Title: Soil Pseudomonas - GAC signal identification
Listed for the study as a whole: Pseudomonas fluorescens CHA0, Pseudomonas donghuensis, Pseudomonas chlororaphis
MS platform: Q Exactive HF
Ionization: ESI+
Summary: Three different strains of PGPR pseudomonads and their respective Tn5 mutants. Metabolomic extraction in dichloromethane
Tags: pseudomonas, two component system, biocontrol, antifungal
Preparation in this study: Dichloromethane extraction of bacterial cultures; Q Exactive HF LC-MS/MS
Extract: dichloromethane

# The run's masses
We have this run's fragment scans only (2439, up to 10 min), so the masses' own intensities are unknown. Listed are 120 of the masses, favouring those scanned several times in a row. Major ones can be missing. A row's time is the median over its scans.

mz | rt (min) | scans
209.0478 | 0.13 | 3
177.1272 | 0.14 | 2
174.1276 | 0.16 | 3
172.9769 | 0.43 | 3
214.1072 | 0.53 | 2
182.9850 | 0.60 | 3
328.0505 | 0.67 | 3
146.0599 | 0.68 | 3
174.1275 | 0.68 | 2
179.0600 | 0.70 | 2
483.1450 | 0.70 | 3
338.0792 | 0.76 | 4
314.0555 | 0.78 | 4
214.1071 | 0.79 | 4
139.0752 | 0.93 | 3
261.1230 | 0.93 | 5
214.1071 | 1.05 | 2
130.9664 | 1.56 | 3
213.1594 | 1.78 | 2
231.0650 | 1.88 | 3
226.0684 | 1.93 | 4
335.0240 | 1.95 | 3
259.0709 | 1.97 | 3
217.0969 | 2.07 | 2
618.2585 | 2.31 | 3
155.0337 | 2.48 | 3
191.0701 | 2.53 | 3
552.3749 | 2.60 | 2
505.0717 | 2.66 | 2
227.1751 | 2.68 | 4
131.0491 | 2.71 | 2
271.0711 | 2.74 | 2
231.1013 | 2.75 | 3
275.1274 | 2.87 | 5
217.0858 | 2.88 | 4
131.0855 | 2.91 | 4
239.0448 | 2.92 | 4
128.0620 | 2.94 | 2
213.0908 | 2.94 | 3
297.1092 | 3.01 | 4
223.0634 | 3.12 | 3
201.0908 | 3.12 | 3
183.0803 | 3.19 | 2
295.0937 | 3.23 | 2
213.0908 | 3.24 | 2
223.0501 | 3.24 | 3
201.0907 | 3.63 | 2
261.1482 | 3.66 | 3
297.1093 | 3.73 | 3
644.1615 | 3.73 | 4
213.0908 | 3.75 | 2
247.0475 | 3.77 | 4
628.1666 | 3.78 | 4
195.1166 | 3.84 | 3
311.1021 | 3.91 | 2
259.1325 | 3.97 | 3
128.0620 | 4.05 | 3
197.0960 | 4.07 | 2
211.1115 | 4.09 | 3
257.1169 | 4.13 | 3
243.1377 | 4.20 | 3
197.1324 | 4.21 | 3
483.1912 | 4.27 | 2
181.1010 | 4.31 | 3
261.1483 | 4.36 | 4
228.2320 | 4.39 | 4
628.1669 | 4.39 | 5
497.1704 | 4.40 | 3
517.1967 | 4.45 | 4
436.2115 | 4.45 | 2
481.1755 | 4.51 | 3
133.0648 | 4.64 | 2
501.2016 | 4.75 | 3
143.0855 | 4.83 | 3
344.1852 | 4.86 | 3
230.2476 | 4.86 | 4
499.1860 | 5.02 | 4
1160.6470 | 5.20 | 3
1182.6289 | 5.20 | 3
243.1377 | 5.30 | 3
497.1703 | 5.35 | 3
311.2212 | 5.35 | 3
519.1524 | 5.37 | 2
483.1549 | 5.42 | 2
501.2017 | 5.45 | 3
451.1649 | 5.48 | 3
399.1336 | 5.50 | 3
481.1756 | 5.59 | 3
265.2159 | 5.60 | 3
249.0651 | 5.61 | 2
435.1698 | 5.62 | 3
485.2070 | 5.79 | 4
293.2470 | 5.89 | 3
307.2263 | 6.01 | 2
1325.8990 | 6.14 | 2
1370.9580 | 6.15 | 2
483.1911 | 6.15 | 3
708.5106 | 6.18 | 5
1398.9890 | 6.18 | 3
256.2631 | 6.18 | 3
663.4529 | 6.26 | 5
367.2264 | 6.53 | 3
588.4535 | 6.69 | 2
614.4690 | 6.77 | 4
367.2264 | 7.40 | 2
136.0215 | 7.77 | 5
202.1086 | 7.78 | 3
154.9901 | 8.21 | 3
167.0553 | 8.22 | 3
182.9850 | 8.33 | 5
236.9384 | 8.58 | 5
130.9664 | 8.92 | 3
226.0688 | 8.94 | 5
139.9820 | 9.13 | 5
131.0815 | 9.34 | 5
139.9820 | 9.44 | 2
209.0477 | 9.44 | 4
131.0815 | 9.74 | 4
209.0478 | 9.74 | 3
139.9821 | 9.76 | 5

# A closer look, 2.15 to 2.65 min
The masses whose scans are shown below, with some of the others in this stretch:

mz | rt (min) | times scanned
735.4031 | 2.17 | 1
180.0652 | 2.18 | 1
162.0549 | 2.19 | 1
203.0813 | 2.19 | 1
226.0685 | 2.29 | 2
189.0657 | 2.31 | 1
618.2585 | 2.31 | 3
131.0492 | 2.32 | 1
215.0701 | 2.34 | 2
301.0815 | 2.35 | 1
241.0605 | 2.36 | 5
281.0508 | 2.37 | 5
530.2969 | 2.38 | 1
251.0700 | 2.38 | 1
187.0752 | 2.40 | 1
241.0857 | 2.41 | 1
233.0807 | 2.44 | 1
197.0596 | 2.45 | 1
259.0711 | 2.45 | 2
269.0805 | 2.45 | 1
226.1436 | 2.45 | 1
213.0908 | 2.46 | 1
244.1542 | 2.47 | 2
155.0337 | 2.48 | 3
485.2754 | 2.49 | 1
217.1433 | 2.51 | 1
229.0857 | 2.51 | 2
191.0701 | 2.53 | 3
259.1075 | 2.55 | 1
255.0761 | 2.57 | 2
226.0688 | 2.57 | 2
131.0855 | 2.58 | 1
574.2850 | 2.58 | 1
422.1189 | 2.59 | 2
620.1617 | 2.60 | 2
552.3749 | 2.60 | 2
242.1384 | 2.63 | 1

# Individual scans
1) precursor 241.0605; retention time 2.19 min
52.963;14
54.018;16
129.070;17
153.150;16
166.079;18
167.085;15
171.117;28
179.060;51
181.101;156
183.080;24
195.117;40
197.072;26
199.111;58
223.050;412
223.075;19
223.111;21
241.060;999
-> Ion C13H9N2O3+, likely [M+H]+ of C13H8N2O3; structure open. Confidence 0.96. Class: Diazanaphthalenes.
Fragment ions:
241.060 = C13H9N2O3+ precursor
223.050 = C13H7N2O2+ loss of H2O
197.072 = C12H9N2O+ loss of CO2
179.060 = C12H7N2+ loss of CH2O3
129.070 = C10H9+
Possible structures for C13H8N2O3 [M+H]+ (probability):
2-Hydroxyphenanzine-1-Carboxylic acid, O=C(O)c1c2[nH]c3ccccc3nc-2ccc1=O (0.09)
6-hydroxyphenazine-1-carboxylic acid, O=C(O)c1cccc2nc3c(O)cccc3nc12 (0.09)
1,4-DPCA, O=C(O)c1c[nH]c2c(ccc3cccnc32)c1=O (0.07)
something else (0.75)

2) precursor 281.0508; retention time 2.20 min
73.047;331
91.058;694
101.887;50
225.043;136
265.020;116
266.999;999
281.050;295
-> Likely siloxane background ion. Confidence 0.95.

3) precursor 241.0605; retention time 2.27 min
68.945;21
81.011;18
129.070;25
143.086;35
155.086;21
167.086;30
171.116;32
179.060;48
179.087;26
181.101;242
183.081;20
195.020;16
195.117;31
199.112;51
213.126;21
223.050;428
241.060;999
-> Ion C13H9N2O3+, likely [M+H]+ of C13H8N2O3; structure open. Confidence 0.95. Class: Diazanaphthalenes.
Fragment ions:
241.060 = C13H9N2O3+ precursor
223.050 = C13H7N2O2+ loss of H2O
179.060 = C12H7N2+ loss of CH2O3
129.070 = C10H9+
Possible structures for C13H8N2O3 [M+H]+ (probability):
2-Hydroxyphenanzine-1-Carboxylic acid, O=C(O)c1c2[nH]c3ccccc3nc-2ccc1=O (0.09)
6-hydroxyphenazine-1-carboxylic acid, O=C(O)c1cccc2nc3c(O)cccc3nc12 (0.09)
1,4-DPCA, O=C(O)c1c[nH]c2c(ccc3cccnc32)c1=O (0.07)
something else (0.75)

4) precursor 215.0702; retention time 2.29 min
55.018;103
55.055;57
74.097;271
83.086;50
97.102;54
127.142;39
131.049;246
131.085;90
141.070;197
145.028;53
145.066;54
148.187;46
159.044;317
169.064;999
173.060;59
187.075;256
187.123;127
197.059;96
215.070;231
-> Ion formula C13H11O3+; adduct and structure open. Confidence 0.99.
Fragment ions:
215.070 = C13H11O3+ precursor
197.059 = C13H9O2+ loss of H2O
187.075 = C12H11O2+ loss of CO
173.060 = C11H9O2+ loss of C2H2O
169.064 = C12H9O+ loss of CH2O2
159.044 = C10H7O2+ loss of C3H4O
145.066 = C10H9O+ loss of C3H2O2
145.028 = C9H5O2+ loss of C4H6O
141.070 = C11H9+ loss of C2H2O3
131.085 = C10H11+ loss of C3O3
131.049 = C9H7O+ loss of C4H4O2
55.018 = C3H3O+

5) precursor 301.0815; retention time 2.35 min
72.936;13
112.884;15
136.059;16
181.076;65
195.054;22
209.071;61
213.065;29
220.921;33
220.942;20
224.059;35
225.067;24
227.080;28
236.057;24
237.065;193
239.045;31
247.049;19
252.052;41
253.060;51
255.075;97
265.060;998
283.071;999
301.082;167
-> Ion C15H13N2O5+, likely [M+H]+ of C15H12N2O5; structure open. Confidence 0.95.
Fragment ions:
301.082 = C15H13N2O5+ precursor
283.071 = C15H11N2O4+ loss of H2O
265.060 = C15H9N2O3+ loss of 2 H2O
253.060 = C14H9N2O3+ loss of CH4O2
237.065 = C14H9N2O2+ loss of CH2O2 + H2O
209.071 = C13H9N2O+ loss of C2H4O4
181.076 = C12H9N2+

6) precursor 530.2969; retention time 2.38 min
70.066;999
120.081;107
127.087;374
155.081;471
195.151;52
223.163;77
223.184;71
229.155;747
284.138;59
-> Ion formula C27H40N5O6+; adduct and structure open. Confidence 1.00. Class: Polypeptides.
Fragment ions:
229.155 = C11H21N2O3+
155.081 = C7H11N2O2+
127.087 = C6H11N2O+
120.081 = C8H10N+
70.066 = C4H8N+

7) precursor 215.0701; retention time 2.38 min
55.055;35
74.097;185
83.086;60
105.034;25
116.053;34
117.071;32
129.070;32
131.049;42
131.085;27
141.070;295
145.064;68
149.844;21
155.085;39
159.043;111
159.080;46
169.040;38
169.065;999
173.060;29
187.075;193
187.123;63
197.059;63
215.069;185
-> Ion formula C13H11O3+; adduct and structure open. Confidence 0.99.
Fragment ions:
215.069 = C13H11O3+ precursor
187.075 = C12H11O2+ loss of CO
169.065 = C12H9O+ loss of CH2O2
159.080 = C11H11O+ loss of C2O2
159.043 = C10H7O2+ loss of C3H4O
145.064 = C10H9O+ loss of C3H2O2
141.070 = C11H9+ loss of C2H2O3
131.049 = C9H7O+ loss of C4H4O2

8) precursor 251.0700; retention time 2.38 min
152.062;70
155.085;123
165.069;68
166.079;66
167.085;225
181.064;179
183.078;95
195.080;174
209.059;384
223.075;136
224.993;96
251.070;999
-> Ion formula C16H11O3+; adduct and structure open. Confidence 1.00.
Fragment ions:
251.070 = C16H11O3+ precursor
223.075 = C15H11O2+ loss of CO
209.059 = C14H9O2+ loss of C2H2O
181.064 = C13H9O+ loss of C3H2O2
167.085 = C13H11+ loss of C3O3
165.069 = C13H9+ loss of C3H2O3
152.062 = C12H8+•

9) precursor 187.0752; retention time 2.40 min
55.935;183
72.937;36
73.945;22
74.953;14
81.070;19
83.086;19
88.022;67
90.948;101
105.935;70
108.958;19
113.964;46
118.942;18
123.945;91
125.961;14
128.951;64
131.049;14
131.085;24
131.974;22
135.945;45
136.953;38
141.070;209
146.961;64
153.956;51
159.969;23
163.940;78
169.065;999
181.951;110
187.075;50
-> Ion formula C12H11O2+; adduct and structure open. May be an in-source fragment. Confidence 0.95.
Fragment ions:
187.075 = C12H11O2+ precursor
169.065 = C12H9O+ loss of H2O
141.070 = C11H9+ loss of CH2O2

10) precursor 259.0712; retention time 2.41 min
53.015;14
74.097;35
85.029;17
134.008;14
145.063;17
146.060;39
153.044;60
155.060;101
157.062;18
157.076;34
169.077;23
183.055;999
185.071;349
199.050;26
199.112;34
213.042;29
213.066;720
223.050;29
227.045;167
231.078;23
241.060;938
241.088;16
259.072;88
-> Ion formula C13H11N2O4+; adduct and structure open. Confidence 1.00.
Fragment ions:
259.072 = C13H11N2O4+ precursor
241.060 = C13H9N2O3+ loss of H2O
227.045 = C12H7N2O3+ loss of CH4O
213.066 = C12H9N2O2+ loss of CH2O2
185.071 = C11H9N2O+ loss of C2H2O3
183.055 = C11H7N2O+ loss of C2H4O3
155.060 = C10H7N2+

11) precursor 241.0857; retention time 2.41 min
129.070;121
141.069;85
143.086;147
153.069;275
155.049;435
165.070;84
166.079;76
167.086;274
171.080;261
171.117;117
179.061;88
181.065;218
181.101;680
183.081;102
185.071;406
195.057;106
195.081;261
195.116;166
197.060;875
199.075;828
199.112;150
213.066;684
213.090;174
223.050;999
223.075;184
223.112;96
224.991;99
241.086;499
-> Ion formula C15H13O3+; adduct and structure open. Confidence 0.99.
Fragment ions:
241.086 = C15H13O3+ precursor
223.075 = C15H11O2+ loss of H2O
213.090 = C14H13O2+ loss of CO
199.075 = C13H11O2+ loss of C2H2O
197.060 = C13H9O2+ loss of C2H4O
195.081 = C14H11O+ loss of CH2O2
183.081 = C13H11O+ loss of C2H2O2
181.065 = C13H9O+ loss of C2H4O2
171.080 = C12H11O+ loss of C3H2O2
167.086 = C13H11+ loss of C2H2O3
165.070 = C13H9+ loss of C2H4O3
155.049 = C11H7O+ loss of C4H6O2
153.069 = C12H9+ loss of C3H4O3
143.086 = C11H11+ loss of C4H2O3
129.070 = C10H9+
Possible structures for C15H12O3 [M+H]+ (probability):
Chrysophanol-9-anthrone, Cc1cc(O)c2c(c1)Cc1cccc(O)c1C2=O (0.10)
Flavidin, Oc1cc2c3c(c1)COc1cc(O)cc(c1-3)CC2 (0.09)
7-hydroxy-4-phenyl-5,6-dihydrochromen-2-one, O=c1cc(-c2ccccc2)c2c(o1)C=C(O)CC2 (0.04)
something else (0.77)

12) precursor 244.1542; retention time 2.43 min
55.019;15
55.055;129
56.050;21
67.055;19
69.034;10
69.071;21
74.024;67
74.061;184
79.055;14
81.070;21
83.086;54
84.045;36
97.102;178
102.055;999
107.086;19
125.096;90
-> Ion formula C12H22NO4+; adduct and structure open. Confidence 1.00. Class: Carboxylic acids and derivatives.
Fragment ions:
125.096 = C8H13O+
102.055 = C4H8NO2+
97.102 = C7H13+
83.086 = C6H11+
74.061 = C3H8NO+
74.024 = C2H4NO2+
55.055 = C4H7+

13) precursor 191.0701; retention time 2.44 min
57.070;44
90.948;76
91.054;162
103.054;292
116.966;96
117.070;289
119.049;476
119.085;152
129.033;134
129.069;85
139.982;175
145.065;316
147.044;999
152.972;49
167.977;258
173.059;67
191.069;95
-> Ion formula C11H11O3+; adduct and structure open. Confidence 1.00.
Fragment ions:
191.069 = C11H11O3+ precursor
147.044 = C9H7O2+ loss of C2H4O
145.065 = C10H9O+ loss of CH2O2
129.069 = C10H9+ loss of CH2O3
129.033 = C9H5O+ loss of C2H6O2
119.085 = C9H11+ loss of C2O3
119.049 = C8H7O+ loss of C3H4O2
117.070 = C9H9+ loss of C2H2O3
103.054 = C8H7+ loss of C3H4O3
91.054 = C7H7+

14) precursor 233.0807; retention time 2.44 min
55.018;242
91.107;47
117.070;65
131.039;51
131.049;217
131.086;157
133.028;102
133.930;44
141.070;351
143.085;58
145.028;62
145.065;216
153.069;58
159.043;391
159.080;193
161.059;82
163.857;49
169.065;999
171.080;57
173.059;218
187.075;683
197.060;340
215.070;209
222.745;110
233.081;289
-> Ion C13H13O4+, likely [M+H]+ of C13H12O4; structure open. Confidence 0.95.
Fragment ions:
233.081 = C13H13O4+ precursor
215.070 = C13H11O3+ loss of H2O
197.060 = C13H9O2+ loss of 2 H2O
187.075 = C12H11O2+ loss of CH2O2
173.059 = C11H9O2+ loss of C2H4O2
171.080 = C12H11O+ loss of CH2O3
169.065 = C12H9O+ loss of CH2O2 + H2O
161.059 = C10H9O2+ loss of C3H4O2
159.080 = C11H11O+ loss of C2H2O3
159.043 = C10H7O2+ loss of C3H6O2
153.069 = C12H9+ loss of CH4O4
145.065 = C10H9O+ loss of C3H4O3
145.028 = C9H5O2+ loss of C4H8O2
141.070 = C11H9+ loss of C2H4O4
133.028 = C8H5O2+
131.086 = C10H11+
131.049 = C9H7O+
117.070 = C9H9+
55.018 = C3H3O+
Possible structures for C13H12O4 [M+H]+ (probability):
O=C(O)CCCc1cc2ccccc2c(=O)o1 (in silico) (0.08)
Pestalotioquinol D, C=C(C#Cc1cc(O)ccc1O)CCC(=O)O (0.07)
6,7-dihydroxy-2,3,4,6-tetrahydrobenzo[c]chromen-1-one, O=C1CCCC2=C1c1cccc(O)c1C(O)O2 (0.06)
something else (0.79)

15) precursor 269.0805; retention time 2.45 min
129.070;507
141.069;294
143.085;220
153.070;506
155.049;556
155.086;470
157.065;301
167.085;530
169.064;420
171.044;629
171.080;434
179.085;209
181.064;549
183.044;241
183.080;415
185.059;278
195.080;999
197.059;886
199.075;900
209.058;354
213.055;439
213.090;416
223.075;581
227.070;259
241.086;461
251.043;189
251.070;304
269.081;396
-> Ion formula C16H13O4+; adduct and structure open. Confidence 1.00.
Fragment ions:
269.081 = C16H13O4+ precursor
251.070 = C16H11O3+ loss of H2O
241.086 = C15H13O3+ loss of CO
227.070 = C14H11O3+ loss of C2H2O
223.075 = C15H11O2+ loss of CH2O2
213.090 = C14H13O2+ loss of C2O2
213.055 = C13H9O3+ loss of C3H4O
199.075 = C13H11O2+ loss of C3H2O2
197.059 = C13H9O2+ loss of C3H4O2
195.080 = C14H11O+ loss of C2H2O3
185.059 = C12H9O2+ loss of C4H4O2
183.080 = C13H11O+ loss of C3H2O3
183.044 = C12H7O2+ loss of C4H6O2
181.064 = C13H9O+ loss of C3H4O3
171.080 = C12H11O+ loss of C4H2O3
171.044 = C11H7O2+ loss of C5H6O2
169.064 = C12H9O+
167.085 = C13H11+
157.065 = C11H9O+
155.086 = C12H11+
155.049 = C11H7O+
153.070 = C12H9+
141.069 = C11H9+
129.070 = C10H9+

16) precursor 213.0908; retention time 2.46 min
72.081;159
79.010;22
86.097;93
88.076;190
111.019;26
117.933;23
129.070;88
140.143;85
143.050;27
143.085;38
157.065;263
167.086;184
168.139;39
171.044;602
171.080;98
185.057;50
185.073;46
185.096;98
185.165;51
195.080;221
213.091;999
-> Losses from the precursor: H2O to 195.080, C2H2O to 171.080, C3H6 to 171.044, CH2O2 to 167.086. By mass alone: 143.085 C11H11+, 129.070 C10H9+, 88.076 C4H10NO+, 86.097 C5H12N+, 72.081 C4H10N+.

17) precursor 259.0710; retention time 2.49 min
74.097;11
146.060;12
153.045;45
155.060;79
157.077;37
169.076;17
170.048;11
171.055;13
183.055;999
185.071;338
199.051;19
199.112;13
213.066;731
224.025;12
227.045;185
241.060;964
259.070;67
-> Ion formula C13H11N2O4+; adduct and structure open. Confidence 1.00.
Fragment ions:
259.070 = C13H11N2O4+ precursor
241.060 = C13H9N2O3+ loss of H2O
227.045 = C12H7N2O3+ loss of CH4O
213.066 = C12H9N2O2+ loss of CH2O2
185.071 = C11H9N2O+ loss of C2H2O3
183.055 = C11H7N2O+ loss of C2H4O3
155.060 = C10H7N2+

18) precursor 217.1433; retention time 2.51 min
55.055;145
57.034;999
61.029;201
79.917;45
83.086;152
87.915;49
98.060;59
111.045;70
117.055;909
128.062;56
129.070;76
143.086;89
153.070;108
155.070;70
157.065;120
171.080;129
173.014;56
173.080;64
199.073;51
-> Ion C11H21O4+, likely [M+H]+ of C11H20O4; structure open. Confidence 0.91.
Fragment ions:
155.070 = C8H11O3+
129.070 = C10H9+
117.055 = C5H9O3+
111.045 = C6H7O2+
83.086 = C6H11+
61.029 = C2H5O2+
57.034 = C3H5O+
55.055 = C4H7+

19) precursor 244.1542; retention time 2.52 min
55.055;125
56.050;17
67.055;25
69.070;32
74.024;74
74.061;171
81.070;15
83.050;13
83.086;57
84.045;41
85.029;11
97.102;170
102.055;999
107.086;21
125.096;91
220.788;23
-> Ion formula C12H22NO4+; adduct and structure open. Confidence 1.00. Class: Carboxylic acids and derivatives.
Fragment ions:
125.096 = C8H13O+
102.055 = C4H8NO2+
97.102 = C7H13+
84.045 = C4H6NO+
83.086 = C6H11+
74.061 = C3H8NO+
74.024 = C2H4NO2+
55.055 = C4H7+

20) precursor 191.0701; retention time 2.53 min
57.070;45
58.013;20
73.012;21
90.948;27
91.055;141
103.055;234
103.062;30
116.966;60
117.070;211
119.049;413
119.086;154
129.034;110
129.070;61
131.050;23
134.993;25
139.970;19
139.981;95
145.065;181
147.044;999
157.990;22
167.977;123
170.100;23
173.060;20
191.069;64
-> Ion formula C11H11O3+; adduct and structure open. Confidence 1.00.
Fragment ions:
191.069 = C11H11O3+ precursor
147.044 = C9H7O2+ loss of C2H4O
145.065 = C10H9O+ loss of CH2O2
129.070 = C10H9+ loss of CH2O3
129.034 = C9H5O+ loss of C2H6O2
119.086 = C9H11+ loss of C2O3
119.049 = C8H7O+ loss of C3H4O2
117.070 = C9H9+ loss of C2H2O3
103.055 = C8H7+ loss of C3H4O3
91.055 = C7H7+

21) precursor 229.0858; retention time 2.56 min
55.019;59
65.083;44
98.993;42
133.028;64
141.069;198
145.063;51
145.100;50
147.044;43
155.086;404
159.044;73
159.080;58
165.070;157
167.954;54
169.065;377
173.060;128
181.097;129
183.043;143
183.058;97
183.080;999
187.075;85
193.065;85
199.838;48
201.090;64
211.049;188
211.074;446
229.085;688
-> Ion C14H13O3+, likely [M+H]+ of C14H12O3; structure open. Confidence 0.73.
Fragment ions:
229.085 = C14H13O3+ precursor
193.065 = C14H9O+ loss of 2 H2O
187.075 = C12H11O2+ loss of C2H2O
183.080 = C13H11O+ loss of CH2O2
173.060 = C11H9O2+ loss of C3H4O
169.065 = C12H9O+ loss of C2H4O2
165.070 = C13H9+ loss of CH2O2 + H2O
159.080 = C11H11O+ loss of C3H2O2
159.044 = C10H7O2+ loss of C4H6O
155.086 = C12H11+ loss of C2H2O3
147.044 = C9H7O2+ loss of C5H6O
141.069 = C11H9+ loss of C3H4O3
133.028 = C8H5O2+ loss of C6H8O
55.019 = C3H3O+
Possible structures for C14H12O3 [M+H]+ (probability):
O=C1c2ccccc2C(=O)C23CCCCC12O3 (0.16)
something else (0.84)

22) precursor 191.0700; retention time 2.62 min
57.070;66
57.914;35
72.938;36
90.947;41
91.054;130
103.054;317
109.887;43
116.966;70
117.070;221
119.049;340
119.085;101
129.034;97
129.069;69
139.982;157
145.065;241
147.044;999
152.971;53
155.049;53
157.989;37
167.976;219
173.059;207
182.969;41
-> Ion formula C11H11O3+; adduct and structure open. Confidence 1.00.
Fragment ions:
173.059 = C11H9O2+ loss of H2O
155.049 = C11H7O+ loss of 2 H2O
147.044 = C9H7O2+ loss of C2H4O
145.065 = C10H9O+ loss of CH2O2
129.069 = C10H9+ loss of CH2O3
129.034 = C9H5O+ loss of C2H6O2
119.085 = C9H11+ loss of C2O3
119.049 = C8H7O+ loss of C3H4O2
117.070 = C9H9+ loss of C2H2O3
103.054 = C8H7+ loss of C3H4O3
91.054 = C7H7+

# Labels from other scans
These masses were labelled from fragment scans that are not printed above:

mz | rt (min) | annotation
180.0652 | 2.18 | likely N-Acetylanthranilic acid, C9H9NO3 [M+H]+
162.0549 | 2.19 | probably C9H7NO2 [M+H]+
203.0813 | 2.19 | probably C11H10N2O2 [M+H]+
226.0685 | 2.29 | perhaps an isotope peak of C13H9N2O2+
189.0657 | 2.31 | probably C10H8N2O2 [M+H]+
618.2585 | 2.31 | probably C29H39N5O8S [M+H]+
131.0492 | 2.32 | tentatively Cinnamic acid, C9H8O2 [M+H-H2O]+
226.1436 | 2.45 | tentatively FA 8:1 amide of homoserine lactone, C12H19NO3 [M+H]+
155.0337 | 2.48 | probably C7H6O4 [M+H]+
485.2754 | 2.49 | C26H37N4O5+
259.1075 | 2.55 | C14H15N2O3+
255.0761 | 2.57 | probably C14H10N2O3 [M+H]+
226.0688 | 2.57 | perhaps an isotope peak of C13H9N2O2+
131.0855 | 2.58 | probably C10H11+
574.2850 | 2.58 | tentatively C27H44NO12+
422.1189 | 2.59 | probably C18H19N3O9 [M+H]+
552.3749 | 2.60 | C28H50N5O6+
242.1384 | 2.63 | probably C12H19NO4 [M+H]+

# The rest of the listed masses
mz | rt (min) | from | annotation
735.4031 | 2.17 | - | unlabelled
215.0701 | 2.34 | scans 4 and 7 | C13H11O3+
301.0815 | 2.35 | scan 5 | probably C15H12N2O5 [M+H]+
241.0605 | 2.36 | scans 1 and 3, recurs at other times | probably C13H8N2O3 [M+H]+ (perhaps background, or a peak's tail)
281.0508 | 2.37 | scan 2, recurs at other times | probably a siloxane background ion (perhaps background, or a peak's tail)
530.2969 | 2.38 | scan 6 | C27H40N5O6+
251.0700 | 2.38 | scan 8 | C16H11O3+
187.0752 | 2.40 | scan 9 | probably C12H11O2+
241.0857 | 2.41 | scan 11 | C15H13O3+
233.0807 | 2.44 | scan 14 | probably C13H12O4 [M+H]+
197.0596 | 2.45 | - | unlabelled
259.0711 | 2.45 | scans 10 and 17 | C13H11N2O4+
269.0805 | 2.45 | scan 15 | C16H13O4+
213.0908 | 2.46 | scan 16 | unlabelled
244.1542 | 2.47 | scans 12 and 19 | C12H22NO4+
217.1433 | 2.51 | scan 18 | probably C11H20O4 [M+H]+
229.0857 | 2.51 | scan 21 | probably C14H12O3 [M+H]+
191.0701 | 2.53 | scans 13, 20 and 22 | C11H11O3+
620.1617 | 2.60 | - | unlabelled